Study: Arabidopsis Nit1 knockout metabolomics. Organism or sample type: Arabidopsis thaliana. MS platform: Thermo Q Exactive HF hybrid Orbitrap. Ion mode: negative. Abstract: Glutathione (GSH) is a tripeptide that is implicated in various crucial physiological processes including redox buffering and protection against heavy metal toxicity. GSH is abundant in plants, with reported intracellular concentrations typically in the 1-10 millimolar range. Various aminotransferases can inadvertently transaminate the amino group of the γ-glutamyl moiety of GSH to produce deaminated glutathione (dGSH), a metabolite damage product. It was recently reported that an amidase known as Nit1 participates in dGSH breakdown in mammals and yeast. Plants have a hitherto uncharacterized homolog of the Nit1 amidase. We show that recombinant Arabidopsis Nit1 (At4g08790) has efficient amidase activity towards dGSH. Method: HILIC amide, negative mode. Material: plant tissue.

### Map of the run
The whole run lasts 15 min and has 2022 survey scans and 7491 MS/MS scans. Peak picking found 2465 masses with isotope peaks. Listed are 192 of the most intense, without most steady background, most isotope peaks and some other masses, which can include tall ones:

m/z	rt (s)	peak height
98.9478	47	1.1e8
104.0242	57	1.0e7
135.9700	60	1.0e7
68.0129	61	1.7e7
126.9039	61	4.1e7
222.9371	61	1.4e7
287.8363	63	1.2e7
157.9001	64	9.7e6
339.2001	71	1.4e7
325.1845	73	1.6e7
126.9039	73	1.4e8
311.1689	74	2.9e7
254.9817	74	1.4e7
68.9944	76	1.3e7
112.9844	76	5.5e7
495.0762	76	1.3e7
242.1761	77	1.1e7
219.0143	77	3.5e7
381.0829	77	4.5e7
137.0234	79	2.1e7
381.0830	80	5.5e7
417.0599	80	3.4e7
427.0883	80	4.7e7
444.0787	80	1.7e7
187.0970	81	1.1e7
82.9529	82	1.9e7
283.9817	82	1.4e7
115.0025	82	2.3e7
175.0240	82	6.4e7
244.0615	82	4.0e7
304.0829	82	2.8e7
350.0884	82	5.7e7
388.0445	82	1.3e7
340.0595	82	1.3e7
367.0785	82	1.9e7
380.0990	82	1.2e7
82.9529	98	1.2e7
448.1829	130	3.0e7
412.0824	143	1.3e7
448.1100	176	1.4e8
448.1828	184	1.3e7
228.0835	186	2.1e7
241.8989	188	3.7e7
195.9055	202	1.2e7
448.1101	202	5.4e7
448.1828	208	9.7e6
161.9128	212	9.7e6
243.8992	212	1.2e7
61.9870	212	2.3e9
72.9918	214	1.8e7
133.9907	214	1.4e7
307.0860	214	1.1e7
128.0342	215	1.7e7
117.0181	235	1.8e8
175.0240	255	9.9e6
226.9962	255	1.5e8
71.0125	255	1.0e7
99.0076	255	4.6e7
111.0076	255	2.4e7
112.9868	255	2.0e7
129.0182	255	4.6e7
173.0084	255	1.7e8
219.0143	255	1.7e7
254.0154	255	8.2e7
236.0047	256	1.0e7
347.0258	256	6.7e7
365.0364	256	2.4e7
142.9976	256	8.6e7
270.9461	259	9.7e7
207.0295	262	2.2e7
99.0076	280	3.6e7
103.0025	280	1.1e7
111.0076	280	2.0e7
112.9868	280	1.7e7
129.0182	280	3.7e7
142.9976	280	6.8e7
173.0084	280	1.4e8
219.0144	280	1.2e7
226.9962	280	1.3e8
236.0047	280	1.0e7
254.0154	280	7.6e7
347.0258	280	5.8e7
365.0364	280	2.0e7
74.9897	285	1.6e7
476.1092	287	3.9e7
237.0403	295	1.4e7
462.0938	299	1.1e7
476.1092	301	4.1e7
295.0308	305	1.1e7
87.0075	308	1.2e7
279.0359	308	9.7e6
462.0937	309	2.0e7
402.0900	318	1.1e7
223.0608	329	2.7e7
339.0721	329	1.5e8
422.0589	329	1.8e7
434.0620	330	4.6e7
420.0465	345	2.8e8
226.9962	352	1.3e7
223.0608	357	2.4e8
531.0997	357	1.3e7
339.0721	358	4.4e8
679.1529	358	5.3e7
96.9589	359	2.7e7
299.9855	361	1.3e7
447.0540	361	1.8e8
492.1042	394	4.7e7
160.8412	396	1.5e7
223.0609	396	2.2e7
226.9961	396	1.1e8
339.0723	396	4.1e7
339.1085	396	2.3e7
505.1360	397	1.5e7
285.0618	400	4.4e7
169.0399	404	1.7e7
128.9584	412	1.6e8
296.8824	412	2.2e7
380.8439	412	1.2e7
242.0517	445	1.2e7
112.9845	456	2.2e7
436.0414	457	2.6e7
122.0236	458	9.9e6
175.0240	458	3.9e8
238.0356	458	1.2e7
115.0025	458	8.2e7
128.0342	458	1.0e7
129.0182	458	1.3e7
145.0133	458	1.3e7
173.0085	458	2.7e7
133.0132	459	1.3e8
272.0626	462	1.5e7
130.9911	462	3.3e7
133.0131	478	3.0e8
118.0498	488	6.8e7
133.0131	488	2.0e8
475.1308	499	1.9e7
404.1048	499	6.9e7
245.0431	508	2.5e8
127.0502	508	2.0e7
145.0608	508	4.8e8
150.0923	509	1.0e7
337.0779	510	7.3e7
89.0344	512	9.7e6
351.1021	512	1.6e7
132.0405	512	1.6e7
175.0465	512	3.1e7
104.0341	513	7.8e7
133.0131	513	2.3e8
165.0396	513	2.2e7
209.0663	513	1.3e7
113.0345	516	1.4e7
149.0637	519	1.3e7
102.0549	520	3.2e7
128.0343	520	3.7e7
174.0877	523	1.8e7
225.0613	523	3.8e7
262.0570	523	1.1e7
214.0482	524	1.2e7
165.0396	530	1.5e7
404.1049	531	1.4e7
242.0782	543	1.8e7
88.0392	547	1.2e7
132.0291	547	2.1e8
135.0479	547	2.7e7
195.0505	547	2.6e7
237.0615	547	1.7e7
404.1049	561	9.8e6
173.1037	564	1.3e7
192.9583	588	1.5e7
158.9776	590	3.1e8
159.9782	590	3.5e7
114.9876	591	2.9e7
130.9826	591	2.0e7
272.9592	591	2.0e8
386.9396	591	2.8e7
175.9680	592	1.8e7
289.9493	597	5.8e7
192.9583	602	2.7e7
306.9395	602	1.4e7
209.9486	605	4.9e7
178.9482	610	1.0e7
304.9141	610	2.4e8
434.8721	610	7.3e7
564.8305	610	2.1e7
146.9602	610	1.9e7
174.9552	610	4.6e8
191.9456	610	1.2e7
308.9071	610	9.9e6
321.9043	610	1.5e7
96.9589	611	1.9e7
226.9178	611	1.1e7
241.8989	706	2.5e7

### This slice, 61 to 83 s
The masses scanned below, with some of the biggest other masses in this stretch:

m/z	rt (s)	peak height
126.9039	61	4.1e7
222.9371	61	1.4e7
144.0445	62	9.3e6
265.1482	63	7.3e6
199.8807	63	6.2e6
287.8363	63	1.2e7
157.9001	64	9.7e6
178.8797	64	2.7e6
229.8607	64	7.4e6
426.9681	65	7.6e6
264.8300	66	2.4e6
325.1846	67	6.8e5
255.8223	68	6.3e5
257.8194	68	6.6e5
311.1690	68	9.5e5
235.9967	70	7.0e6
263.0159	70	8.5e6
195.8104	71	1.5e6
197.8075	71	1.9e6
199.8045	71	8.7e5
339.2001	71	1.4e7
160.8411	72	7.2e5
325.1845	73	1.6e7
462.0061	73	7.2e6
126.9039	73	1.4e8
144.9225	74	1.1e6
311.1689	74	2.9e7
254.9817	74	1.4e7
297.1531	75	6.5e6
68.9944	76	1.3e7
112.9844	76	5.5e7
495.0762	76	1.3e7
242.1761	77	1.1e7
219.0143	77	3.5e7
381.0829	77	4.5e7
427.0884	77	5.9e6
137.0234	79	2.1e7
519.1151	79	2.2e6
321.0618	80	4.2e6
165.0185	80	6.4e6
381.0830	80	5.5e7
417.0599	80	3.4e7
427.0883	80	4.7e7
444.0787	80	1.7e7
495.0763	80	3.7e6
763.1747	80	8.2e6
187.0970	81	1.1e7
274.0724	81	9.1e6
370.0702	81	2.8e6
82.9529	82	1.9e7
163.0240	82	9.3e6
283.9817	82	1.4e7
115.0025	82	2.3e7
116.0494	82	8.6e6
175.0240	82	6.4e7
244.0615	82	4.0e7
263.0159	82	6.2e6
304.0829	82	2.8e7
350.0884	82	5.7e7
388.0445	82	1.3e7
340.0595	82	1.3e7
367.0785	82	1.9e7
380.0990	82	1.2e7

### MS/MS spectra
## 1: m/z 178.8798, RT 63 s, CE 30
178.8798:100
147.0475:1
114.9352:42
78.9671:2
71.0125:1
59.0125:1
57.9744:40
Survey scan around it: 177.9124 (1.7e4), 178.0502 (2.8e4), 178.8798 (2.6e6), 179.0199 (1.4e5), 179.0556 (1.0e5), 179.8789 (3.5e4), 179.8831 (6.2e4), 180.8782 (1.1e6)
Likely inorganic or metal-containing ion.

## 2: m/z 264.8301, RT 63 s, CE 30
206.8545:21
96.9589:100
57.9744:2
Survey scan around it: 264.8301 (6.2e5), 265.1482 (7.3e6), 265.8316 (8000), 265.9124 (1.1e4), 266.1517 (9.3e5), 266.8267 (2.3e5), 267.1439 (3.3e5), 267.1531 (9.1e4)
Likely inorganic or metal-containing ion. The spectrum may be mixed.

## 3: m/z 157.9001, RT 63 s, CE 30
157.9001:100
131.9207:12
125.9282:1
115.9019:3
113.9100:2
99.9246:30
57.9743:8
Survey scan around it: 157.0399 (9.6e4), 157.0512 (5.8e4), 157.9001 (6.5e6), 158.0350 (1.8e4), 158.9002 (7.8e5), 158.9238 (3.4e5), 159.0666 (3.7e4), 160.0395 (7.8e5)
Likely inorganic or metal-containing ion.

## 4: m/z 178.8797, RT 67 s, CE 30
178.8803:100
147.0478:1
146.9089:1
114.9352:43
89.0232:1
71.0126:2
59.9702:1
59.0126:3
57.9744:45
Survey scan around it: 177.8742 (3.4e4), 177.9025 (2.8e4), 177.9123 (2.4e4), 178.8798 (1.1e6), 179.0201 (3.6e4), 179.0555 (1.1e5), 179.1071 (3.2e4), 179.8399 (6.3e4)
Likely inorganic or metal-containing ion.

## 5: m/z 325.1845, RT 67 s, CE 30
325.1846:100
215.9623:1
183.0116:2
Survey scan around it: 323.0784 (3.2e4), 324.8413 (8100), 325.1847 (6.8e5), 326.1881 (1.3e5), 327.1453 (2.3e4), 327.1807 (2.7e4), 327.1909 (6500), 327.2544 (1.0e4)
Tentatively 4-dodecan-2-ylbenzenesulfonic acid, CCCCCCCCCCC(C)c1ccc(S(=O)(=O)O)cc1 or a related isomer (C18H30O3S, [M-H]-). Likely class: Benzene and substituted derivatives. A better scan would help confirm this.
Chance of each structure for C18H30O3S [M-H]-: 4-dodecan-2-ylbenzenesulfonic acid, CCCCCCCCCCC(C)c1ccc(S(=O)(=O)O)cc1, p=0.34; 4-dodecan-3-ylbenzenesulfonic acid, CCCCCCCCCC(CC)c1ccc(S(=O)(=O)O)cc1, p=0.09; other, p=0.57
Fragment ions: 183.0116 = C8H7O3S-; 325.1846 = C18H29O3S- (precursor)

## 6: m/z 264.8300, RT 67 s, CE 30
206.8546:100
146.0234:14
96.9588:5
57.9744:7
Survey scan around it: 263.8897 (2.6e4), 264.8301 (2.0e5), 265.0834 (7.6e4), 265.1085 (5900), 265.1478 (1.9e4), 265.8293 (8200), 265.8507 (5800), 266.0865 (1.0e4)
Likely inorganic or metal-containing ion. A better scan would help confirm this.

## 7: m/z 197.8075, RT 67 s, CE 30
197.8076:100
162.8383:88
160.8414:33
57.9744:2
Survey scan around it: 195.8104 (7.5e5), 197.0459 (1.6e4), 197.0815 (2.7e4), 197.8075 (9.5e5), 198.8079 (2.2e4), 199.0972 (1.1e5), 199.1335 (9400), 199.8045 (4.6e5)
Likely inorganic or metal-containing ion. A better scan would help confirm this.

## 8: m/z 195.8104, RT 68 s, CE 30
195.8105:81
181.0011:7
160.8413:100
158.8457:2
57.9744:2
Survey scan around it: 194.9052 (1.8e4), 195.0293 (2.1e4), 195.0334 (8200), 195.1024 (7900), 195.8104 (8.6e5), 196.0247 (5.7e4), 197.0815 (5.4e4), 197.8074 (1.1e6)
Likely inorganic or metal-containing ion.

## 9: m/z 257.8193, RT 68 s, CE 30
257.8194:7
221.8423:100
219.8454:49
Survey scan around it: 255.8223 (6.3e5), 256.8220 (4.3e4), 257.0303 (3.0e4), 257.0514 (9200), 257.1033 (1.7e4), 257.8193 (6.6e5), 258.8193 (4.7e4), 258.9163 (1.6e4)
Likely inorganic or metal-containing ion.

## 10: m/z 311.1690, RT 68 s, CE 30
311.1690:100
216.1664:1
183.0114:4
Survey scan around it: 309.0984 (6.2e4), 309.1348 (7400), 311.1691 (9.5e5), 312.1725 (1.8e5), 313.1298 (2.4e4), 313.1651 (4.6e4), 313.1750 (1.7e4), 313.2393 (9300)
Likely formula C17H28O3S ([M-H]-, ion C17H27O3S-). Likely class: Benzene and substituted derivatives. A better scan would help confirm this.
Chance of each structure for C17H28O3S [M-H]-: 4-undecan-2-ylbenzenesulfonic acid, CCCCCCCCCC(C)c1ccc(S(=O)(=O)O)cc1, p=0.17; other, p=0.83
Fragment ions: 183.0114 = C8H7O3S-; 311.1690 = C17H27O3S- (precursor)

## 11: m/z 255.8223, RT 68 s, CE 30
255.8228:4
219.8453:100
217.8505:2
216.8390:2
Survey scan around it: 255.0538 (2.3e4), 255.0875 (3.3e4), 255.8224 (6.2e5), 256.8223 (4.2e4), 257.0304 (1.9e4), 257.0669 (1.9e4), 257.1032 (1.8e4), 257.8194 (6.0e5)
Likely inorganic or metal-containing ion. A better scan would help confirm this.

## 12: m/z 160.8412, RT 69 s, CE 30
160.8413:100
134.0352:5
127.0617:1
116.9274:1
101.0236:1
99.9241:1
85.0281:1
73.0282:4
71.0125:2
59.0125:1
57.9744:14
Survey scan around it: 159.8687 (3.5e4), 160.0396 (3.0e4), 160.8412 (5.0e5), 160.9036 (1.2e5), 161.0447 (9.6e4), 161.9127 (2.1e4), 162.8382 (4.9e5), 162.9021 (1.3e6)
Likely inorganic or metal-containing ion. A better scan would help confirm this.

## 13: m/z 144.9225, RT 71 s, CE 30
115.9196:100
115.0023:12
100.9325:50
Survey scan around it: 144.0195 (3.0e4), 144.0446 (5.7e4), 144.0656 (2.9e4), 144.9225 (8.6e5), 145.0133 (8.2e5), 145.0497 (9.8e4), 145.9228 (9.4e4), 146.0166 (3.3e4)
Likely inorganic or metal-containing ion. The spectrum may be mixed.

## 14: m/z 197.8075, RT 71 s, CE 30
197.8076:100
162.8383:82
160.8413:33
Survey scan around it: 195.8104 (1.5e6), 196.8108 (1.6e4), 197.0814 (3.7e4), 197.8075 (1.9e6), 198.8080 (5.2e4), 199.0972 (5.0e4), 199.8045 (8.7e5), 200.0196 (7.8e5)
Likely inorganic or metal-containing ion. A better scan would help confirm this.

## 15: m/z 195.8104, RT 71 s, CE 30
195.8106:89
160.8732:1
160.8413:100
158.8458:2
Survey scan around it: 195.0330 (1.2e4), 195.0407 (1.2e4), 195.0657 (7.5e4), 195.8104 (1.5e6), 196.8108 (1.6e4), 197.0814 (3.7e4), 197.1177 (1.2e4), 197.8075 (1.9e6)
Likely inorganic or metal-containing ion. A better scan would help confirm this.

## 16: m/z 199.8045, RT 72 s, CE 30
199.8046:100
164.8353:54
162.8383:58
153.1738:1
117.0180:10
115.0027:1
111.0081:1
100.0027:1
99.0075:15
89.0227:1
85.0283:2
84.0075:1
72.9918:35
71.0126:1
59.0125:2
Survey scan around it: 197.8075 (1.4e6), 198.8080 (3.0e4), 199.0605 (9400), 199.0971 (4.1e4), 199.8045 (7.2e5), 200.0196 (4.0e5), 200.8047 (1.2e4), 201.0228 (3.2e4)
Likely inorganic or metal-containing ion. A better scan would help confirm this.

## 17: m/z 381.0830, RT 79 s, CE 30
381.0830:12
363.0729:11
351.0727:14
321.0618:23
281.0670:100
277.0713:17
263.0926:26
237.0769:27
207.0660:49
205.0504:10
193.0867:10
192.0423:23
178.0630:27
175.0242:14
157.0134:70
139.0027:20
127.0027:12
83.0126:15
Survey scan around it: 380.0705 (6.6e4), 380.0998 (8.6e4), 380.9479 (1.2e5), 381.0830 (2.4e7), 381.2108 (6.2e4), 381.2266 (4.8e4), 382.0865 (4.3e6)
Ion formula C17H17O10-; adduct and structure open.
Fragment ions: 83.0126 = C4H3O2-; 127.0027 = C5H3O4-; 157.0134 = C6H5O5-; 175.0242 = C6H7O6-; 193.0867 = C11H13O3-; 205.0504 = C11H9O4-; 207.0660 = C11H11O4-; 237.0769 = C12H13O5-; 277.0713 = C14H13O6-; 381.0830 = C17H17O10- (precursor)

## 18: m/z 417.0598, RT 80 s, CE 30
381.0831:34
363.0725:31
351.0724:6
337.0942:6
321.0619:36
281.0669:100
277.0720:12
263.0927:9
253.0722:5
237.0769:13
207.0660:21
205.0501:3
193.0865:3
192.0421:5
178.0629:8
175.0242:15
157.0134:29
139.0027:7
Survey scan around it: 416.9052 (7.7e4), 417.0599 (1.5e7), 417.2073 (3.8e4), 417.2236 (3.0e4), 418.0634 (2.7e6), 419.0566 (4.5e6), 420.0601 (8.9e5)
Comes out with scan 17, and the two masses fit one molecule, C17H18O10, as [M-H]- there and [M+Cl]- here. So this ion is probably C17H18ClO10-.

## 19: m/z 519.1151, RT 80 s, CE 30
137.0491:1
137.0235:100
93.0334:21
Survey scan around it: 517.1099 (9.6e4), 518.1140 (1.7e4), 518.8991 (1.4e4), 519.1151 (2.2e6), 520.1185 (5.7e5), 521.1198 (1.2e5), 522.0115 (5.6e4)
Ion formula probably C24H23O13-.
Fragment ions: 93.0334 = C6H5O-; 137.0235 = C7H5O3-

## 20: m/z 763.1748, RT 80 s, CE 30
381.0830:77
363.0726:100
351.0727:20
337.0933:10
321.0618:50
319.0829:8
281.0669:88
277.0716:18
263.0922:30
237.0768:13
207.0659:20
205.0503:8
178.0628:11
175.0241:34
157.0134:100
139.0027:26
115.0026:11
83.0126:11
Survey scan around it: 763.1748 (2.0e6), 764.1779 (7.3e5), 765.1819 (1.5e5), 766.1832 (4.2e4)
Appears at about the same time as scan 17, and the two masses fit one molecule, C17H18O10, as [M-H]- there and [2M-H]- here. So this ion is probably C34H35O20-.
Fragment ions: 83.0126 = C4H3O2-; 115.0026 = C4H3O4-; 157.0134 = C6H5O5-; 175.0241 = C6H7O6-; 205.0503 = C11H9O4-; 207.0659 = C11H11O4-; 237.0768 = C12H13O5-; 263.0922 = C14H15O5-; 277.0716 = C14H13O6-; 319.0829 = C9H19O12-; 321.0618 = C8H17O13-; 337.0933 = C9H21O13-; 351.0727 = C9H19O14-; 363.0726 = C10H19O14-; 381.0830 = C10H21O15-

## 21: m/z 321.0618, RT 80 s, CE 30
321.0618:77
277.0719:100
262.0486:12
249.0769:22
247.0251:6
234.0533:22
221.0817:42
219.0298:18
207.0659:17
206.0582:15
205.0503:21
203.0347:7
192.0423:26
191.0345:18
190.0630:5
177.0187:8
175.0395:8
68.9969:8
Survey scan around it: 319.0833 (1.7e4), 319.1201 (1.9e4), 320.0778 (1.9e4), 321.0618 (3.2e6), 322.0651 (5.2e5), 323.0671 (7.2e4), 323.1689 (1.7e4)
Likely formula C15H14O8 ([M-H]-, ion C15H13O8-).
Fragment ions: 68.9969 = C3HO2-; 175.0395 = C10H7O3-; 177.0187 = C9H5O4-; 191.0345 = C10H7O4-; 203.0347 = C11H7O4-; 205.0503 = C11H9O4-; 207.0659 = C11H11O4-; 219.0298 = C11H7O5-; 221.0817 = C12H13O4-; 321.0618 = C15H13O8- (precursor)

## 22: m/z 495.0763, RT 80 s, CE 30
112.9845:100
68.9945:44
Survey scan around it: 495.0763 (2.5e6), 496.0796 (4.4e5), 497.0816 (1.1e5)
Elutes with scan 17, and together they fit one molecule, C17H18O10, as [M-H]- there and [M+CF3COO]- here. The ion is then C19H18F3O12-.
Fragment ions: 68.9945 = CF3-; 112.9845 = C2F3O2-

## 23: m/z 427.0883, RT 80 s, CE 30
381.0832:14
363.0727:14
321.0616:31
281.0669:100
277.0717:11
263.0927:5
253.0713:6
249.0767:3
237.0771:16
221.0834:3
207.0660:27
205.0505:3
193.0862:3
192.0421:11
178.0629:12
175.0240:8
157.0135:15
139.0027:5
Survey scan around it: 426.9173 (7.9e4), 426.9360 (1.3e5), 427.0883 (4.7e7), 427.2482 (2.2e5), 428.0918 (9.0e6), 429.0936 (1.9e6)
Comes out with scan 22, and the two masses fit one molecule, C17H18O10, as [M+CF3COO]- there and [M+HCOO]- here. So this ion is probably C18H19O12-.

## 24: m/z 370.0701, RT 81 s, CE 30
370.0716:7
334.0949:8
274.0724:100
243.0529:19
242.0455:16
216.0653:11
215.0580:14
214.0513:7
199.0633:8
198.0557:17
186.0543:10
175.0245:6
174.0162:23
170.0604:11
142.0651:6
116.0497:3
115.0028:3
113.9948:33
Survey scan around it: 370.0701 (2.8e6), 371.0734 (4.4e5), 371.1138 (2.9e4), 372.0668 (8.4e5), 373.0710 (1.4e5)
Likely formula C16H17NO7 ([M+Cl]-, ion C16H17ClNO7-). This ion alone may not settle the call.
Fragment ions: 113.9948 = CH5ClNO3-; 142.0651 = C10H8N-; 170.0604 = C11H8NO-; 174.0162 = C3H9ClNO5-; 175.0245 = C6H7O6-; 186.0543 = C11H8NO2-; 198.0557 = C12H8NO2-; 216.0653 = C12H10NO3-; 242.0455 = C13H8NO4-

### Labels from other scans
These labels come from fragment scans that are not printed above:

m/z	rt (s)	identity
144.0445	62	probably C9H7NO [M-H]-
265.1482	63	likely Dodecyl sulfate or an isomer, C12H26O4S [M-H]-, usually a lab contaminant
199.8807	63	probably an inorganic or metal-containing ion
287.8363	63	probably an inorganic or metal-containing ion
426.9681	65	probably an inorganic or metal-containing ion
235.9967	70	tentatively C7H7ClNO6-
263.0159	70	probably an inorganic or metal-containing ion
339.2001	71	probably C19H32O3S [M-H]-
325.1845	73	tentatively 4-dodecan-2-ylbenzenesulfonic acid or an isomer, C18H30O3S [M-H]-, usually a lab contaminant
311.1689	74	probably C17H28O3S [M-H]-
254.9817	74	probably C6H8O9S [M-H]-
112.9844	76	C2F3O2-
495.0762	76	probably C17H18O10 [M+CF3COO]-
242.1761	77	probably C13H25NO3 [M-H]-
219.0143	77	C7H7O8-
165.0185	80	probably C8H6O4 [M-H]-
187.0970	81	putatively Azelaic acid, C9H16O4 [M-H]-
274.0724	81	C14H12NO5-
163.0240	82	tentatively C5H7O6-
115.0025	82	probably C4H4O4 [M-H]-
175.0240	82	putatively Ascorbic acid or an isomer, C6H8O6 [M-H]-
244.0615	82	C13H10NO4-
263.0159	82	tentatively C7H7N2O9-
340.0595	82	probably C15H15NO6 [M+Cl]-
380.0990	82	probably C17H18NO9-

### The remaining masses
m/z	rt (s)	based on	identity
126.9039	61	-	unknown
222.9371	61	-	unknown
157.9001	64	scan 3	probably an inorganic or metal-containing ion
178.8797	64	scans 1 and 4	probably an inorganic or metal-containing ion
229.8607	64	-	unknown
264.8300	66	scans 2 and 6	probably an inorganic or metal-containing ion
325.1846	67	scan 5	tentatively 4-dodecan-2-ylbenzenesulfonic acid or an isomer, C18H30O3S [M-H]-, usually a lab contaminant
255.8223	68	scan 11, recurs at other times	probably an inorganic or metal-containing ion (perhaps background, or a peak's tail)
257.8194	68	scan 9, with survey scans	probably an isotope peak of 255.8223
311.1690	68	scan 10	probably C17H28O3S [M-H]-
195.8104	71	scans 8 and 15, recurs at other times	probably an inorganic or metal-containing ion (perhaps background, or a peak's tail)
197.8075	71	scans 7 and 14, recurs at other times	probably an inorganic or metal-containing ion (perhaps background, or a peak's tail)
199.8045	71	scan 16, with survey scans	probably an isotope peak of 197.8075
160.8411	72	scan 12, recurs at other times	probably an inorganic or metal-containing ion (perhaps background, or a peak's tail)
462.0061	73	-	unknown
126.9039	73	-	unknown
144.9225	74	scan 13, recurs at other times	probably an inorganic or metal-containing ion (perhaps background, or a peak's tail)
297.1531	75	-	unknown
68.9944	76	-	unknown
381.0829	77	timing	probably [M-H]- of the molecule that gives 495.0762 (C17H18O10)
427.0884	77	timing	probably [M+HCOO]- of the molecule that gives 495.0762 (C17H18O10)
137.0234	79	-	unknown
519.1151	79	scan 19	tentatively C24H23O13-
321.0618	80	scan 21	probably C15H14O8 [M-H]-
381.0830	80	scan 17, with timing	probably [M-H]- of the molecule that gives 495.0763 (C17H18O10)
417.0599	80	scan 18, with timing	probably [M+Cl]- of the molecule that gives 495.0763 (C17H18O10)
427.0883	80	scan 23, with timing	probably [M+HCOO]- of the molecule that gives 495.0763 (C17H18O10)
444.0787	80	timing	probably [M+NO3]- of the molecule that gives 495.0763 (C17H18O10)
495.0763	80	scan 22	probably C17H18O10 [M+CF3COO]-
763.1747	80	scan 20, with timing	probably [2M-H]- of the molecule that gives 495.0763 (C17H18O10)
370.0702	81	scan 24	probably C16H17NO7 [M+Cl]-
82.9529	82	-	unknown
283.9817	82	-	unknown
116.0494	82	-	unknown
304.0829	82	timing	probably [M-H]- of the molecule that gives 340.0595 (C15H15NO6)
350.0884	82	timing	probably [M+HCOO]- of the molecule that gives 340.0595 (C15H15NO6)
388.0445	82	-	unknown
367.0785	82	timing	probably [M+NO3]- of the molecule that gives 340.0595 (C15H15NO6)

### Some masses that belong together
- At 76 s, 3 masses probably come from one molecule, C17H18O10: 495.0762 [M+CF3COO]-, 381.0829 [M-H]- and 427.0884 [M+HCOO]-.
- At 80 s, 6 masses probably come from one molecule, C17H18O10: 495.0763 [M+CF3COO]-, 381.0830 [M-H]-, 427.0883 [M+HCOO]-, 417.0599 [M+Cl]-, 444.0787 [M+NO3]- and 763.1747 [2M-H]-.
- At 82 s, 4 masses probably come from one molecule, C15H15NO6: 340.0595 [M+Cl]-, 304.0829 [M-H]-, 350.0884 [M+HCOO]- and 367.0785 [M+NO3]-.